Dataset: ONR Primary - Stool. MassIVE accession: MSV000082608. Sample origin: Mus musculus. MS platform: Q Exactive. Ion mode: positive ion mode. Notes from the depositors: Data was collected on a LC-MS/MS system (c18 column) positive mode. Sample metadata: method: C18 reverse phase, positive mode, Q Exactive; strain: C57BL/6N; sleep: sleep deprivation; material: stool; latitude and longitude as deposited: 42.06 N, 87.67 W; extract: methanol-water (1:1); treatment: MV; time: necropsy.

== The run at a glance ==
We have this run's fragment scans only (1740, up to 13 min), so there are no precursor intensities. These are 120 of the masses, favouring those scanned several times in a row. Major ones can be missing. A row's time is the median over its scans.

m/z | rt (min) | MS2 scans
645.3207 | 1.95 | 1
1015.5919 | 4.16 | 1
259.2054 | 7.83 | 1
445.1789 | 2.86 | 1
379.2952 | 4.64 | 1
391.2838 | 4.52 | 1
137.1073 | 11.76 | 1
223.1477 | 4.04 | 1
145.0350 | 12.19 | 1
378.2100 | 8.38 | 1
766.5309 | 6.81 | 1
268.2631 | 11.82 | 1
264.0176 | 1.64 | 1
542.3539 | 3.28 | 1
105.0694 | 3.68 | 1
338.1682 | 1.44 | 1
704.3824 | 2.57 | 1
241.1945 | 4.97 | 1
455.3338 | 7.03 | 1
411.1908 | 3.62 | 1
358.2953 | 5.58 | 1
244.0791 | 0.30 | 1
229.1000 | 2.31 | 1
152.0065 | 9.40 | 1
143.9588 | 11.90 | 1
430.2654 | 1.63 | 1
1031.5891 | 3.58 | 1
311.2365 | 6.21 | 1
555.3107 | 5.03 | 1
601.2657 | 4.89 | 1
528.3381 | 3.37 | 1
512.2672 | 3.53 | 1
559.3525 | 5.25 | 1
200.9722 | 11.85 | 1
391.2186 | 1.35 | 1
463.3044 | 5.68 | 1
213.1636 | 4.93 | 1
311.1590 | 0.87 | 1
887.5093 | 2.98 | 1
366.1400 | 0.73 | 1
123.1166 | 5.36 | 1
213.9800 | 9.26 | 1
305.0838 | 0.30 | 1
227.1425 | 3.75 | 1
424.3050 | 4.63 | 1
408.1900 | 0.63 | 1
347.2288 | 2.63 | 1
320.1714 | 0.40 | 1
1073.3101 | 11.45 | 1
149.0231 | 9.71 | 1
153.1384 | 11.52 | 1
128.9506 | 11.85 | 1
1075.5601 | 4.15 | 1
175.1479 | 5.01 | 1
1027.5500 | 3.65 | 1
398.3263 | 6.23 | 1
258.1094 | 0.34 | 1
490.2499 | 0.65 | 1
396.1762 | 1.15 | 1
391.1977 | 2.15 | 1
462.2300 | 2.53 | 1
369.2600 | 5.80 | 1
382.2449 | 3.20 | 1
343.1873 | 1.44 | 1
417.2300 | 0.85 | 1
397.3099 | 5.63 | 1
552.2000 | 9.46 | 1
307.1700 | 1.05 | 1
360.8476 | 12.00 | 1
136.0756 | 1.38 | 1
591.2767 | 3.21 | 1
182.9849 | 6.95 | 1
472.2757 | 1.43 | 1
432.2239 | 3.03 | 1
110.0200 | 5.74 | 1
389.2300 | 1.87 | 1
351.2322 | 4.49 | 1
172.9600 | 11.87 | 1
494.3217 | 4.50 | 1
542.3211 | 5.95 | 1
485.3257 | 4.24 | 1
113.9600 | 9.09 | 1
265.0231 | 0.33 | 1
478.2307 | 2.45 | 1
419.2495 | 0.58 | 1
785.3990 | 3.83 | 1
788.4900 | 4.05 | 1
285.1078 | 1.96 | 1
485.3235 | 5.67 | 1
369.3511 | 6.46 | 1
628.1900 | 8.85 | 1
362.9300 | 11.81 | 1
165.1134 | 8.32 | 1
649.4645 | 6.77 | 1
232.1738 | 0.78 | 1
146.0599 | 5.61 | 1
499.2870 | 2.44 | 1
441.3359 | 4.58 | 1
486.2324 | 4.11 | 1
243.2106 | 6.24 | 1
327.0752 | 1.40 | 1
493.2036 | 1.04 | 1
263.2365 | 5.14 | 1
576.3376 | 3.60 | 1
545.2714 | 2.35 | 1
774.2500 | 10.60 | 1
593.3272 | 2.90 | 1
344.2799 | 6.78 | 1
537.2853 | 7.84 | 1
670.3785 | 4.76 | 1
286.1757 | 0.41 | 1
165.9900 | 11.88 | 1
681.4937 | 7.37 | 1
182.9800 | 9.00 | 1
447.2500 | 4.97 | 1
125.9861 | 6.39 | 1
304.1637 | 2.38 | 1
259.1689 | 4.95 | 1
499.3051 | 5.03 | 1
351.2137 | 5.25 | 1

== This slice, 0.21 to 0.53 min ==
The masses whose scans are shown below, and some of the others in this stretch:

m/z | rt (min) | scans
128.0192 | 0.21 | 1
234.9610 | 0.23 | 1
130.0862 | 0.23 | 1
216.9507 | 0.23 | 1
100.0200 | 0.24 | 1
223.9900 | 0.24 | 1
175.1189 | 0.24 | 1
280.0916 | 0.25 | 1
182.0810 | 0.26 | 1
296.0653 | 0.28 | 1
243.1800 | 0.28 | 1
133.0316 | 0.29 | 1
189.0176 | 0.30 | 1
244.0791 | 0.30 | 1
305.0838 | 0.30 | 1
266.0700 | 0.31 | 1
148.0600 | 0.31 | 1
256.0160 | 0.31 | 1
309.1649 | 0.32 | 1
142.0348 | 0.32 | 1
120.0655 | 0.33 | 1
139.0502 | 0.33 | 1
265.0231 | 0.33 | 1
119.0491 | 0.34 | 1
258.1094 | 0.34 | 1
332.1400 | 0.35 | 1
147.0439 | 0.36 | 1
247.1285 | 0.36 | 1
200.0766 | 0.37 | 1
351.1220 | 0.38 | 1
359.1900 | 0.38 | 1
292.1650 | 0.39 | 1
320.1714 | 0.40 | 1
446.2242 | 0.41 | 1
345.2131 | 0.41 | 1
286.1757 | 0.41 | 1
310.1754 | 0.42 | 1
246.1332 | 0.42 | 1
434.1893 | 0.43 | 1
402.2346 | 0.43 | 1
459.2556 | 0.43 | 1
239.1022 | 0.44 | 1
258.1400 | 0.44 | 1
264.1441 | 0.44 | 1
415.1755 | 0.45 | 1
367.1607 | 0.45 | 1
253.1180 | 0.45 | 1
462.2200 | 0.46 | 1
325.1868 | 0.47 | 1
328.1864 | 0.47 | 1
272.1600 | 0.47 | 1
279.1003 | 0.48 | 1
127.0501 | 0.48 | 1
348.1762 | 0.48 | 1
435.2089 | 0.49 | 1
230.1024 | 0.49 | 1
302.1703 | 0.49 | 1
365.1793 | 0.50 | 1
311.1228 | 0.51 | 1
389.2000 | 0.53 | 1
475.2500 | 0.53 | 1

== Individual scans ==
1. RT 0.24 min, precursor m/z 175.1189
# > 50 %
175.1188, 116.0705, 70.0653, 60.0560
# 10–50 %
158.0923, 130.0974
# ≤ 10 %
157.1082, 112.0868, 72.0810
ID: Putatively Arginine (C6H14N4O2, [M+H]+): N=C(N)NCCCC(N)C(=O)O.
Peak formulas, by exact mass: m/z 70.0653 C4H8N+; m/z 72.0810 C4H10N+; m/z 112.0868 C5H10N3+ (CH5NO2 lost); m/z 116.0705 C5H10NO2+ (piece *CCCC(N)C(=O)O); m/z 130.0974 C5H12N3O+ (CH3NO lost); m/z 157.1082 C6H13N4O+ (H2O lost); m/z 158.0923 C6H12N3O2+ (NH3 lost); m/z 175.1188 C6H15N4O2+ precursor

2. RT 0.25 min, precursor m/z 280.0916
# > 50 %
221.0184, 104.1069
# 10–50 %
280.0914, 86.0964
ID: Best structure, with high confidence: Glycero-3-phosphocholine, C[N+](C)(C)CCOP(=O)([O-])OCC(O)CO (C8H20NO6P, [M+Na]+). Class: Glycerophospholipids.
Peak formulas, by exact mass: m/z 86.0964 C5H12N+; m/z 104.1069 C5H14NO+ choline; m/z 221.0184 C5H11NaO6P+ (piece *CCOP(=O)([O-])OCC(O)CO); m/z 280.0914 C8H20NNaO6P+ precursor
Candidates for C8H20NO6P [M+Na]+, with the chance of each: Glycero-3-phosphocholine, C[N+](C)(C)CCOP(=O)([O-])OCC(O)CO, p=98%; none of these, p=2%

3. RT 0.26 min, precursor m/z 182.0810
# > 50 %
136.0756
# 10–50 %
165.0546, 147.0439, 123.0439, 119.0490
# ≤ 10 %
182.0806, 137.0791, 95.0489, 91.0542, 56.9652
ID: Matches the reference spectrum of Tyrosine. Formula C9H11NO3, ion [M+H]+, structure NC(Cc1ccc(O)cc1)C(=O)O.
Peak formulas, by exact mass: m/z 91.0542 C7H7+ (C2H5NO3 lost); m/z 95.0489 C6H7O+ (C3H5NO2 lost); m/z 119.0490 C8H7O+ (CH5NO2 lost); m/z 123.0439 C7H7O2+ (C2H5NO lost); m/z 136.0756 C8H10NO+ (CH2O2 lost); m/z 147.0439 C9H7O2+ (H2O + NH3 lost); m/z 165.0546 C9H9O3+ (NH3 lost); m/z 182.0806 C9H12NO3+ precursor

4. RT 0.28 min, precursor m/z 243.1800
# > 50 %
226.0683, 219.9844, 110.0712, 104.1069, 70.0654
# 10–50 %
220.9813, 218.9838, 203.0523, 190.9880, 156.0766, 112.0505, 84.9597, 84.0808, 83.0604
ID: Small ions: 156.0766 C6H10N3O2+, 112.0505 C4H6N3O+, 110.0712 C5H8N3+, 104.1069 C5H14NO+, 84.0808 C5H10N+, 83.0604 C4H7N2+, 70.0654 C4H8N+. Often a marker: 110.0712 (histidine immonium), 104.1069 (choline), 84.0808 (lysine or pipecolate immonium); isomers are possible.

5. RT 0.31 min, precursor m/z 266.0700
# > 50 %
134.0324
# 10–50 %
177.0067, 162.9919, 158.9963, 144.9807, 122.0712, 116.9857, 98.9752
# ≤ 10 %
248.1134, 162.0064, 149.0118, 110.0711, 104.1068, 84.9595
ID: Small ions: 122.0712 C6H8N3+, 110.0711 C5H8N3+, 104.1068 C5H14NO+.

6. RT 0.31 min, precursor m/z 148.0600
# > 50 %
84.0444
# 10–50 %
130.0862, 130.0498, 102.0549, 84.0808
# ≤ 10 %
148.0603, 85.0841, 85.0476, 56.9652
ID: Level 3: C5H9NO4 | [M+H]+ | glutamic acid or isomer | NC(CCC(=O)O)C(=O)O.
Peak formulas, by exact mass: m/z 84.0444 C4H6NO+ (CH2O2 + H2O lost); m/z 102.0549 C4H8NO2+ (CH2O2 lost); m/z 130.0498 C5H8NO3+ (H2O lost); m/z 148.0603 C5H10NO4+ precursor

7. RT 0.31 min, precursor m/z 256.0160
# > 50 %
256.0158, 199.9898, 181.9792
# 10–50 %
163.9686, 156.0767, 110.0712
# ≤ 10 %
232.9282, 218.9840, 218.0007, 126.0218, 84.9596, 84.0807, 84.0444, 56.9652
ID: Not annotated.

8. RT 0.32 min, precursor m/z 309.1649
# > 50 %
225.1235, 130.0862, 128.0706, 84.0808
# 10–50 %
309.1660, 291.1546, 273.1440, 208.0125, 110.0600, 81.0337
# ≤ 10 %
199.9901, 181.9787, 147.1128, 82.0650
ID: Formula C12H24N2O7, ion [M+H]+. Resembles fructosyl-lysine (NC(CCCCNCC(=O)C(O)C(O)C(O)CO)C(=O)O) but not peak for peak; possibly an isomer. Compound class: Organic acids and derivatives > Carboxylic acids and derivatives.
Peak formulas, by exact mass: m/z 81.0337 C5H5O+; m/z 82.0650 C5H8N+; m/z 84.0808 C5H10N+; m/z 110.0600 C6H8NO+; m/z 128.0706 C6H10NO2+; m/z 130.0862 C6H12NO2+; m/z 147.1128 C6H15N2O2+; m/z 225.1235 C11H17N2O3+; m/z 273.1440 C12H21N2O5+ (2 H2O lost); m/z 291.1546 C12H23N2O6+ (H2O lost); m/z 309.1660 C12H25N2O7+ precursor

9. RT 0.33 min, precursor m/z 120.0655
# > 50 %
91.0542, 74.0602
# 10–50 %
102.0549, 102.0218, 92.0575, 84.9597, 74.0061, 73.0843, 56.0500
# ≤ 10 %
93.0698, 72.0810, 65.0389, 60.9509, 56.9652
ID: Composition C4H10NO3+; not identified further.

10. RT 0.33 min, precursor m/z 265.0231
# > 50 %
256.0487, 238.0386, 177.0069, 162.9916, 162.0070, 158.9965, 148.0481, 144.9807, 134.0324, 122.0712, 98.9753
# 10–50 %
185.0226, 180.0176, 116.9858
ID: Reads as calcium adduct ion (CaC7H13O8+).

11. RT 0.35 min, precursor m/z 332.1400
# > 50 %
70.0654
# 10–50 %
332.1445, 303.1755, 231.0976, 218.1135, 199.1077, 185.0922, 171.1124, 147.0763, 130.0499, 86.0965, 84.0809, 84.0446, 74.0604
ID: Small ions: 171.1124 C8H15N2O2+, 147.0763 C5H11N2O3+, 130.0499 C5H8NO3+, 86.0965 C5H12N+, 84.0809 C5H10N+, 84.0446 C4H6NO+, 74.0604 C3H8NO+, 70.0654 C4H8N+. Often a marker: 86.0965 (leucine or isoleucine immonium), 70.0654 (proline immonium); isomers are possible.

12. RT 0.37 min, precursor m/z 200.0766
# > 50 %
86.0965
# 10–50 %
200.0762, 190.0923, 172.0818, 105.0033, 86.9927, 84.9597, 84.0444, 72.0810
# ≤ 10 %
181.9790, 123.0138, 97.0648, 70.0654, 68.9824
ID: Mass differences fit CO to 172.0818.

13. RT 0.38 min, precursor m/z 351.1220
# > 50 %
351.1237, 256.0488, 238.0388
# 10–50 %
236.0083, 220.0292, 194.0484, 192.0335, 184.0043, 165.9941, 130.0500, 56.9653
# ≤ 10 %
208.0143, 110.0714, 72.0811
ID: Small ions: 130.0500 C5H8NO3+, 110.0714 C5H8N3+, 72.0811 C4H10N+.

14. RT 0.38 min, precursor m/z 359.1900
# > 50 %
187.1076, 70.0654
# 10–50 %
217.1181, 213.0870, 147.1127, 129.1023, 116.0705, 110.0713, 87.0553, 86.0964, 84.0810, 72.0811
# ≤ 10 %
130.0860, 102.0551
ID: Small ions: 147.1127 C6H15N2O2+, 130.0860 C6H12NO2+, 129.1023 C6H13N2O+, 116.0705 C5H10NO2+, 110.0713 C5H8N3+, 102.0551 C4H8NO2+, 87.0553 C3H7N2O+, 86.0964 C5H12N+, 84.0810 C5H10N+, 72.0811 C4H10N+, 70.0654 C4H8N+. Often a marker: 86.0964 (leucine or isoleucine immonium), 84.0810 (lysine or pipecolate immonium), 70.0654 (proline immonium); isomers are possible.

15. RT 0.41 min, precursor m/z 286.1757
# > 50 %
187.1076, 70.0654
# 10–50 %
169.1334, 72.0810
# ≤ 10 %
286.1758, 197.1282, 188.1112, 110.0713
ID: [M+H]+ of C13H23N3O4; a weak lead is Val-Pro-Ala, CC(NC(=O)C1CCCN1C(=O)C(N)C(C)C)C(=O)O or something close to it.
Peak formulas, by exact mass: m/z 70.0654 C4H8N+; m/z 72.0810 C4H10N+; m/z 169.1334 C9H17N2O+; m/z 187.1076 C8H15N2O3+ (C5H9NO lost); m/z 197.1282 C10H17N2O2+ (C3H7NO2 lost); m/z 286.1758 C13H24N3O4+ precursor

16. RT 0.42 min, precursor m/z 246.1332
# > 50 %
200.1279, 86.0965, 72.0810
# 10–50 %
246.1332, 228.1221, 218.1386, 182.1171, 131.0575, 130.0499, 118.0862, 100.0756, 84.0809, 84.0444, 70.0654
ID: Composition C11H20NO5+; not identified further. Class: Carboxylic acids and derivatives.
Peak formulas, by exact mass: m/z 70.0654 C4H8N+; m/z 72.0810 C4H10N+; m/z 84.0444 C4H6NO+; m/z 84.0809 C5H10N+; m/z 86.0965 C5H12N+; m/z 100.0756 C5H10NO+; m/z 118.0862 C5H12NO2+; m/z 130.0499 C5H8NO3+; m/z 182.1171 C10H16NO2+ (CH2O2 + H2O lost); m/z 200.1279 C10H18NO3+ (CH2O2 lost); m/z 218.1386 C10H20NO4+ (CO lost); m/z 228.1221 C11H18NO4+ (H2O lost); m/z 246.1332 C11H20NO5+ precursor

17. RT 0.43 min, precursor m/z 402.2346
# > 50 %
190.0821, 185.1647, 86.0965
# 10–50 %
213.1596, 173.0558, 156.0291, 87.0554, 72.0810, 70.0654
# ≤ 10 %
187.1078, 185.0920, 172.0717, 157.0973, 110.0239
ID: C17H32N5O6+; most likely C17H31N5O6 as [M+H]+. No structure assigned.
Peak formulas, by exact mass: m/z 70.0654 C4H8N+; m/z 72.0810 C4H10N+; m/z 86.0965 C5H12N+; m/z 87.0554 C3H7N2O+; m/z 110.0239 C5H4NO2+; m/z 156.0291 C6H6NO4+; m/z 157.0973 C7H13N2O2+; m/z 172.0717 C6H10N3O3+; m/z 173.0558 C6H9N2O4+; m/z 185.0920 C8H13N2O3+; m/z 185.1647 C10H21N2O+; m/z 187.1078 C8H15N2O3+; m/z 190.0821 C6H12N3O4+; m/z 213.1596 C11H21N2O2+

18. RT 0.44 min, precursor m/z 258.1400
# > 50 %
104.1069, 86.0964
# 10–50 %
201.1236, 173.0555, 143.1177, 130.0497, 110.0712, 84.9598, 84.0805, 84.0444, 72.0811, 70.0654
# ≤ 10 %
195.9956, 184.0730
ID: Small ions: 143.1177 C7H15N2O+, 110.0712 C5H8N3+. Often a marker: 110.0712 (histidine immonium); isomers are possible.

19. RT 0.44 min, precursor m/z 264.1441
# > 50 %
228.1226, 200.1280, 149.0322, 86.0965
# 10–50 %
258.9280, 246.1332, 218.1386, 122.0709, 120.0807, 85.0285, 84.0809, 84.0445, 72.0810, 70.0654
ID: C11H22NO6+; most likely C11H21NO6 as [M+H]+. No structure assigned.
Peak formulas, by exact mass: m/z 70.0654 C4H8N+; m/z 72.0810 C4H10N+; m/z 84.0445 C4H6NO+; m/z 84.0809 C5H10N+; m/z 85.0285 C4H5O2+; m/z 86.0965 C5H12N+; m/z 120.0807 C8H10N+; m/z 200.1280 C10H18NO3+ (CH2O2 + H2O lost); m/z 218.1386 C10H20NO4+ (CH2O2 lost); m/z 228.1226 C11H18NO4+ (2 H2O lost); m/z 246.1332 C11H20NO5+ (H2O lost)

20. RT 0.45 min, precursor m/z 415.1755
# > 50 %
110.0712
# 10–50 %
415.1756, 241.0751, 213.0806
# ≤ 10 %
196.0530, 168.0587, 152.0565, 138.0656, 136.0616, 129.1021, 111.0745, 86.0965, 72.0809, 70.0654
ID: C16H27N6O5S+; most likely C16H26N6O5S as [M+H]+. No structure assigned.
Peak formulas, by exact mass: m/z 70.0654 C4H8N+; m/z 72.0809 C4H10N+; m/z 110.0712 C5H8N3+; m/z 129.1021 C6H13N2O+; m/z 136.0616 C5H6N5+; m/z 138.0656 C6H8N3O+; m/z 152.0565 C5H6N5O+; m/z 168.0587 C7H10N3S+; m/z 196.0530 C8H10N3OS+; m/z 213.0806 C8H13N4OS+; m/z 241.0751 C9H13N4O2S+; m/z 415.1756 C16H27N6O5S+ precursor

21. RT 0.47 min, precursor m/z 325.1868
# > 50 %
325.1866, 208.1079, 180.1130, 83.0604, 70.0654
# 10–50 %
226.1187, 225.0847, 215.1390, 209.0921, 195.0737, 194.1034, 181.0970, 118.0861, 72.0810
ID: Tentative composition C15H25N4O4+.
Peak formulas, by exact mass: m/z 70.0654 C4H8N+; m/z 72.0810 C4H10N+; m/z 83.0604 C4H7N2+; m/z 118.0861 C5H12NO2+; m/z 180.1130 C9H14N3O+; m/z 181.0970 C9H13N2O2+; m/z 208.1079 C10H14N3O2+; m/z 209.0921 C10H13N2O3+; m/z 215.1390 C10H19N2O3+; m/z 226.1187 C10H16N3O3+ (C5H9NO lost); m/z 325.1866 C15H25N4O4+ precursor

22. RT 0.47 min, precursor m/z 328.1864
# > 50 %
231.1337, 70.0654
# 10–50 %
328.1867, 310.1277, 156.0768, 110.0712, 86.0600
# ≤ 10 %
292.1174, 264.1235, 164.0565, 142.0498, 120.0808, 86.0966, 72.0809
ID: C15H26N3O5+; most likely C15H25N3O5 as [M+H]+. No structure assigned. Class: Carboxylic acids and derivatives.
Peak formulas, by exact mass: m/z 70.0654 C4H8N+; m/z 72.0809 C4H10N+; m/z 86.0600 C4H8NO+; m/z 86.0966 C5H12N+; m/z 110.0712 C5H8N3+; m/z 120.0808 C8H10N+; m/z 142.0498 C6H8NO3+; m/z 156.0768 C6H10N3O2+; m/z 231.1337 C10H19N2O4+ (C5H7NO lost); m/z 264.1235 C14H18NO4+; m/z 328.1867 C15H26N3O5+ precursor
Candidates for C15H25N3O5 [M+H]+, with the chance of each: CC(C)C(NC(=O)C1CC(O)CN1C(=O)C1CCCN1)C(=O)O (in silico), p=20%; none of these, p=80%

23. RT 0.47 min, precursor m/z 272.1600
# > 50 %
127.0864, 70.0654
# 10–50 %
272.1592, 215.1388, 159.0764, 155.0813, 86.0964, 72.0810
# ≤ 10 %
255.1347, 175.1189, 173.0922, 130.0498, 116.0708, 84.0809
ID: Composition C12H22N3O4+; not identified further.
Peak formulas, by exact mass: m/z 70.0654 C4H8N+; m/z 72.0810 C4H10N+; m/z 84.0809 C5H10N+; m/z 86.0964 C5H12N+; m/z 127.0864 C6H11N2O+; m/z 130.0498 C5H8NO3+; m/z 155.0813 C7H11N2O2+; m/z 159.0764 C6H11N2O3+; m/z 173.0922 C7H13N2O3+ (C5H9NO lost); m/z 215.1388 C10H19N2O3+ (C2H3NO lost); m/z 255.1347 C12H19N2O4+ (NH3 lost); m/z 272.1592 C12H22N3O4+ precursor

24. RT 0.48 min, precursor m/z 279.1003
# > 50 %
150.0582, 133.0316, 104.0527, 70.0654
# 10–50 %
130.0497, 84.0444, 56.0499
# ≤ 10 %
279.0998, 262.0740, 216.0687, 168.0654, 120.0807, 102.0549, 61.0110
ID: Level 2: gamma-Glutamylmethionine | C10H18N2O5S | [M+H]+ | CSCCC(NC(=O)CCC(N)C(=O)O)C(=O)O.
Peak formulas, by exact mass: m/z 56.0499 C3H6N+; m/z 61.0110 C2H5S+; m/z 84.0444 C4H6NO+; m/z 102.0549 C4H8NO2+ (piece *CCC(N)C(=O)O); m/z 104.0527 C4H10NS+; m/z 130.0497 C5H8NO3+ (piece *C(=O)CCC(N)C(=O)O); m/z 133.0316 C5H9O2S+ (piece *C(CCSC)C(=O)O); m/z 150.0582 C5H12NO2S+ (piece *NC(CCSC)C(=O)O); m/z 168.0654 C8H10NO3+; m/z 216.0687 C9H14NO3S+ (CH5NO2 lost); m/z 262.0740 C10H16NO5S+ (NH3 lost); m/z 279.0998 C10H19N2O5S+ precursor

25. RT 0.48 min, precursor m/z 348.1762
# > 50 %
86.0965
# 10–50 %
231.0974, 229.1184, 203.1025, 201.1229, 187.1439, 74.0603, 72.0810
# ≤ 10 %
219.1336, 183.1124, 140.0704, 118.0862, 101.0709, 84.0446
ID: C14H26N3O7+; most likely C14H25N3O7 as [M+H]+. No structure assigned.
Peak formulas, by exact mass: m/z 72.0810 C4H10N+; m/z 74.0603 C3H8NO+; m/z 84.0446 C4H6NO+; m/z 86.0965 C5H12N+; m/z 101.0709 C4H9N2O+; m/z 118.0862 C5H12NO2+; m/z 140.0704 C7H10NO2+; m/z 183.1124 C9H15N2O2+; m/z 187.1439 C9H19N2O2+; m/z 201.1229 C9H17N2O3+; m/z 203.1025 C8H15N2O4+; m/z 219.1336 C9H19N2O4+; m/z 229.1184 C10H17N2O4+; m/z 231.0974 C9H15N2O5+

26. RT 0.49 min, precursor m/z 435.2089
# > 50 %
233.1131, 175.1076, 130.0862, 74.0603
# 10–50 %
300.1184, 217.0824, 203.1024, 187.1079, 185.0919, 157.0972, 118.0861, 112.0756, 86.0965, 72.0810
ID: Ranked ion formulas (unconfirmed): C17H31N4O9+, score 0.22. Small ions: 157.0972 C7H13N2O2+, 130.0862 C6H12NO2+, 118.0861 C5H12NO2+, 112.0756 C6H10NO+, 86.0965 C5H12N+, 74.0603 C3H8NO+, 72.0810 C4H10N+. Often a marker: 86.0965 (leucine or isoleucine immonium); isomers are possible.

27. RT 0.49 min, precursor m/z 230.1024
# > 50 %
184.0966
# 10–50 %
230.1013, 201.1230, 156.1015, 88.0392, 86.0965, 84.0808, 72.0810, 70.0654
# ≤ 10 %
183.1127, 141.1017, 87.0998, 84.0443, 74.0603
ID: C10H16NO5+; most likely C10H15NO5 as [M+H]+. No structure assigned. Class: Carboxylic acids and derivatives.
Peak formulas, by exact mass: m/z 70.0654 C4H8N+; m/z 72.0810 C4H10N+; m/z 74.0603 C3H8NO+; m/z 84.0443 C4H6NO+; m/z 84.0808 C5H10N+; m/z 86.0965 C5H12N+; m/z 88.0392 C3H6NO2+; m/z 156.1015 C8H14NO2+ (C2H2O3 lost); m/z 184.0966 C9H14NO3+ (CH2O2 lost); m/z 230.1013 C10H16NO5+ precursor

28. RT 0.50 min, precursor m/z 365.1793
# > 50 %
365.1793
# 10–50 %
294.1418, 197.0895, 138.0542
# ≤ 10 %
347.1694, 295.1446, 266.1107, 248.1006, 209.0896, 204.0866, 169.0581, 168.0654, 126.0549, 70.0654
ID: C15H26N4NaO5+; most likely C15H26N4O5 as [M+Na]+. No structure assigned. Class: Polypeptides.
Peak formulas, by exact mass: m/z 70.0654 C4H8N+; m/z 126.0549 C6H8NO2+; m/z 138.0542 C7H8NO2+; m/z 168.0654 C8H10NO3+; m/z 169.0581 C5H10N2NaO3+; m/z 197.0895 C7H14N2NaO3+; m/z 204.0866 C8H14NO5+; m/z 209.0896 C8H14N2NaO3+; m/z 248.1006 C10H15N3NaO3+; m/z 266.1107 C10H17N3NaO4+ (C5H9NO lost); m/z 294.1418 C12H21N3NaO4+ (C3H5NO lost); m/z 365.1793 C15H26N4NaO5+ precursor
Candidates for C15H26N4O5 [M+Na]+, with the chance of each: CC(NC(=O)C1CCCN1C(=O)CNC(=O)C(N)C(C)C)C(=O)O (in silico), p=22%; none of these, p=78%

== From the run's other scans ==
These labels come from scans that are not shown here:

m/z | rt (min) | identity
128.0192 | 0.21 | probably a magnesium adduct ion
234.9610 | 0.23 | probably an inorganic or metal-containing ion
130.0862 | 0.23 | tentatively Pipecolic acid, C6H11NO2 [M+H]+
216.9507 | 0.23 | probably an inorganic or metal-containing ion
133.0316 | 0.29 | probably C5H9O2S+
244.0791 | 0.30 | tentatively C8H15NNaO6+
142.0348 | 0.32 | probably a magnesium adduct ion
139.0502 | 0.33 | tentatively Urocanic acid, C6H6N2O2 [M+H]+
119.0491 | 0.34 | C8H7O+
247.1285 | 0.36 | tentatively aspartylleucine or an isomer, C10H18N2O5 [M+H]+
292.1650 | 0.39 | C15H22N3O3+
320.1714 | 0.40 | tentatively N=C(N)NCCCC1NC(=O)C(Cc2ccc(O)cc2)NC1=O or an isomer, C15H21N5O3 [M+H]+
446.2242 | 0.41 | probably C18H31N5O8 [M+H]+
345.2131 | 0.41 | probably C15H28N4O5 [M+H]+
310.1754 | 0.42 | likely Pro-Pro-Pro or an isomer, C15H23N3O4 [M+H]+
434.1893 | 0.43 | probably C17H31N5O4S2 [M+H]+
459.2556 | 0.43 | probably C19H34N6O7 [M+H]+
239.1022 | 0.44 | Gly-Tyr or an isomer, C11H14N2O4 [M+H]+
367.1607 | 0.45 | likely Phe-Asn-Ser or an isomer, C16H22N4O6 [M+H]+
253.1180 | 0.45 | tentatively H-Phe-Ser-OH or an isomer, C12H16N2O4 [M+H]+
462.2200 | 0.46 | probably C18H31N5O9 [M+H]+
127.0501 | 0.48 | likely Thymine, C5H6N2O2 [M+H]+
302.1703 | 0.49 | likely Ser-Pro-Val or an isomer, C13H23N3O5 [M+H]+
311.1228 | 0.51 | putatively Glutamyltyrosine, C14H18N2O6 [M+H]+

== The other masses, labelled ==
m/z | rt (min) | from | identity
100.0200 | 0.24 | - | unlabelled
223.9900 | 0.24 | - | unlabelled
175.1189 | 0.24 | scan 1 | putatively Arginine, C6H14N4O2 [M+H]+
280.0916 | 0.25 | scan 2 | Glycero-3-phosphocholine, C8H20NO6P [M+Na]+
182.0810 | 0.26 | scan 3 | putatively Tyrosine, C9H11NO3 [M+H]+
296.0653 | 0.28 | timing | probably [M+K]+ of the molecule that gives 280.0916 (Glycero-3-phosphocholine)
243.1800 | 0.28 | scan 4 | unlabelled
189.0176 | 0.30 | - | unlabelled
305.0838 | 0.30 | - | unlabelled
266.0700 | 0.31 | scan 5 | unlabelled
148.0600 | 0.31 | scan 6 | tentatively glutamic acid or an isomer, C5H9NO4 [M+H]+
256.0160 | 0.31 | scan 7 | unlabelled
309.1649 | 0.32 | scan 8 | tentatively fructosyl-lysine or an isomer, C12H24N2O7 [M+H]+
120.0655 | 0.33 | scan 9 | probably C4H10NO3+
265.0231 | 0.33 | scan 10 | probably a calcium adduct ion
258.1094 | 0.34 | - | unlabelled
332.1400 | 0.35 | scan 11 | unlabelled
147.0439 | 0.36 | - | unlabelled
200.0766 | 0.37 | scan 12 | unlabelled
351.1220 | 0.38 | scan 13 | unlabelled
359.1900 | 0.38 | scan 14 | unlabelled
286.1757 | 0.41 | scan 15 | tentatively Val-Pro-Ala or an isomer, C13H23N3O4 [M+H]+
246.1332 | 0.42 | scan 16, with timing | probably [M+H-H2O]+ of the molecule that gives 264.1441 (C11H21NO6)
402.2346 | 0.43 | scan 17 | probably C17H31N5O6 [M+H]+
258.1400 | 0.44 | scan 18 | unlabelled
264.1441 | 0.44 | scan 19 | probably C11H21NO6 [M+H]+
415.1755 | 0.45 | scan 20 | probably C16H26N6O5S [M+H]+
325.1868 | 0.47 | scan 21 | tentatively C15H25N4O4+
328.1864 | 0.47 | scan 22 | probably C15H25N3O5 [M+H]+
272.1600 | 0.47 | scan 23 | C12H22N3O4+
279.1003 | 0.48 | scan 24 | putatively gamma-Glutamylmethionine, C10H18N2O5S [M+H]+
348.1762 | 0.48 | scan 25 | probably C14H25N3O7 [M+H]+
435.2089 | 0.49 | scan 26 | unlabelled
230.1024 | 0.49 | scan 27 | probably C10H15NO5 [M+H]+
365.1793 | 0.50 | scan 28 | probably C15H26N4O5 [M+Na]+
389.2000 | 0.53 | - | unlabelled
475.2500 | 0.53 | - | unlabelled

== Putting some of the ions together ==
- At 0.25 min, 2 masses probably come from one molecule, Glycero-3-phosphocholine (C8H20NO6P): 280.0916 [M+Na]+ and 296.0653 [M+K]+.
- At 0.44 min, 2 masses probably come from one molecule, C11H21NO6: 264.1441 [M+H]+ and 246.1332 [M+H-H2O]+.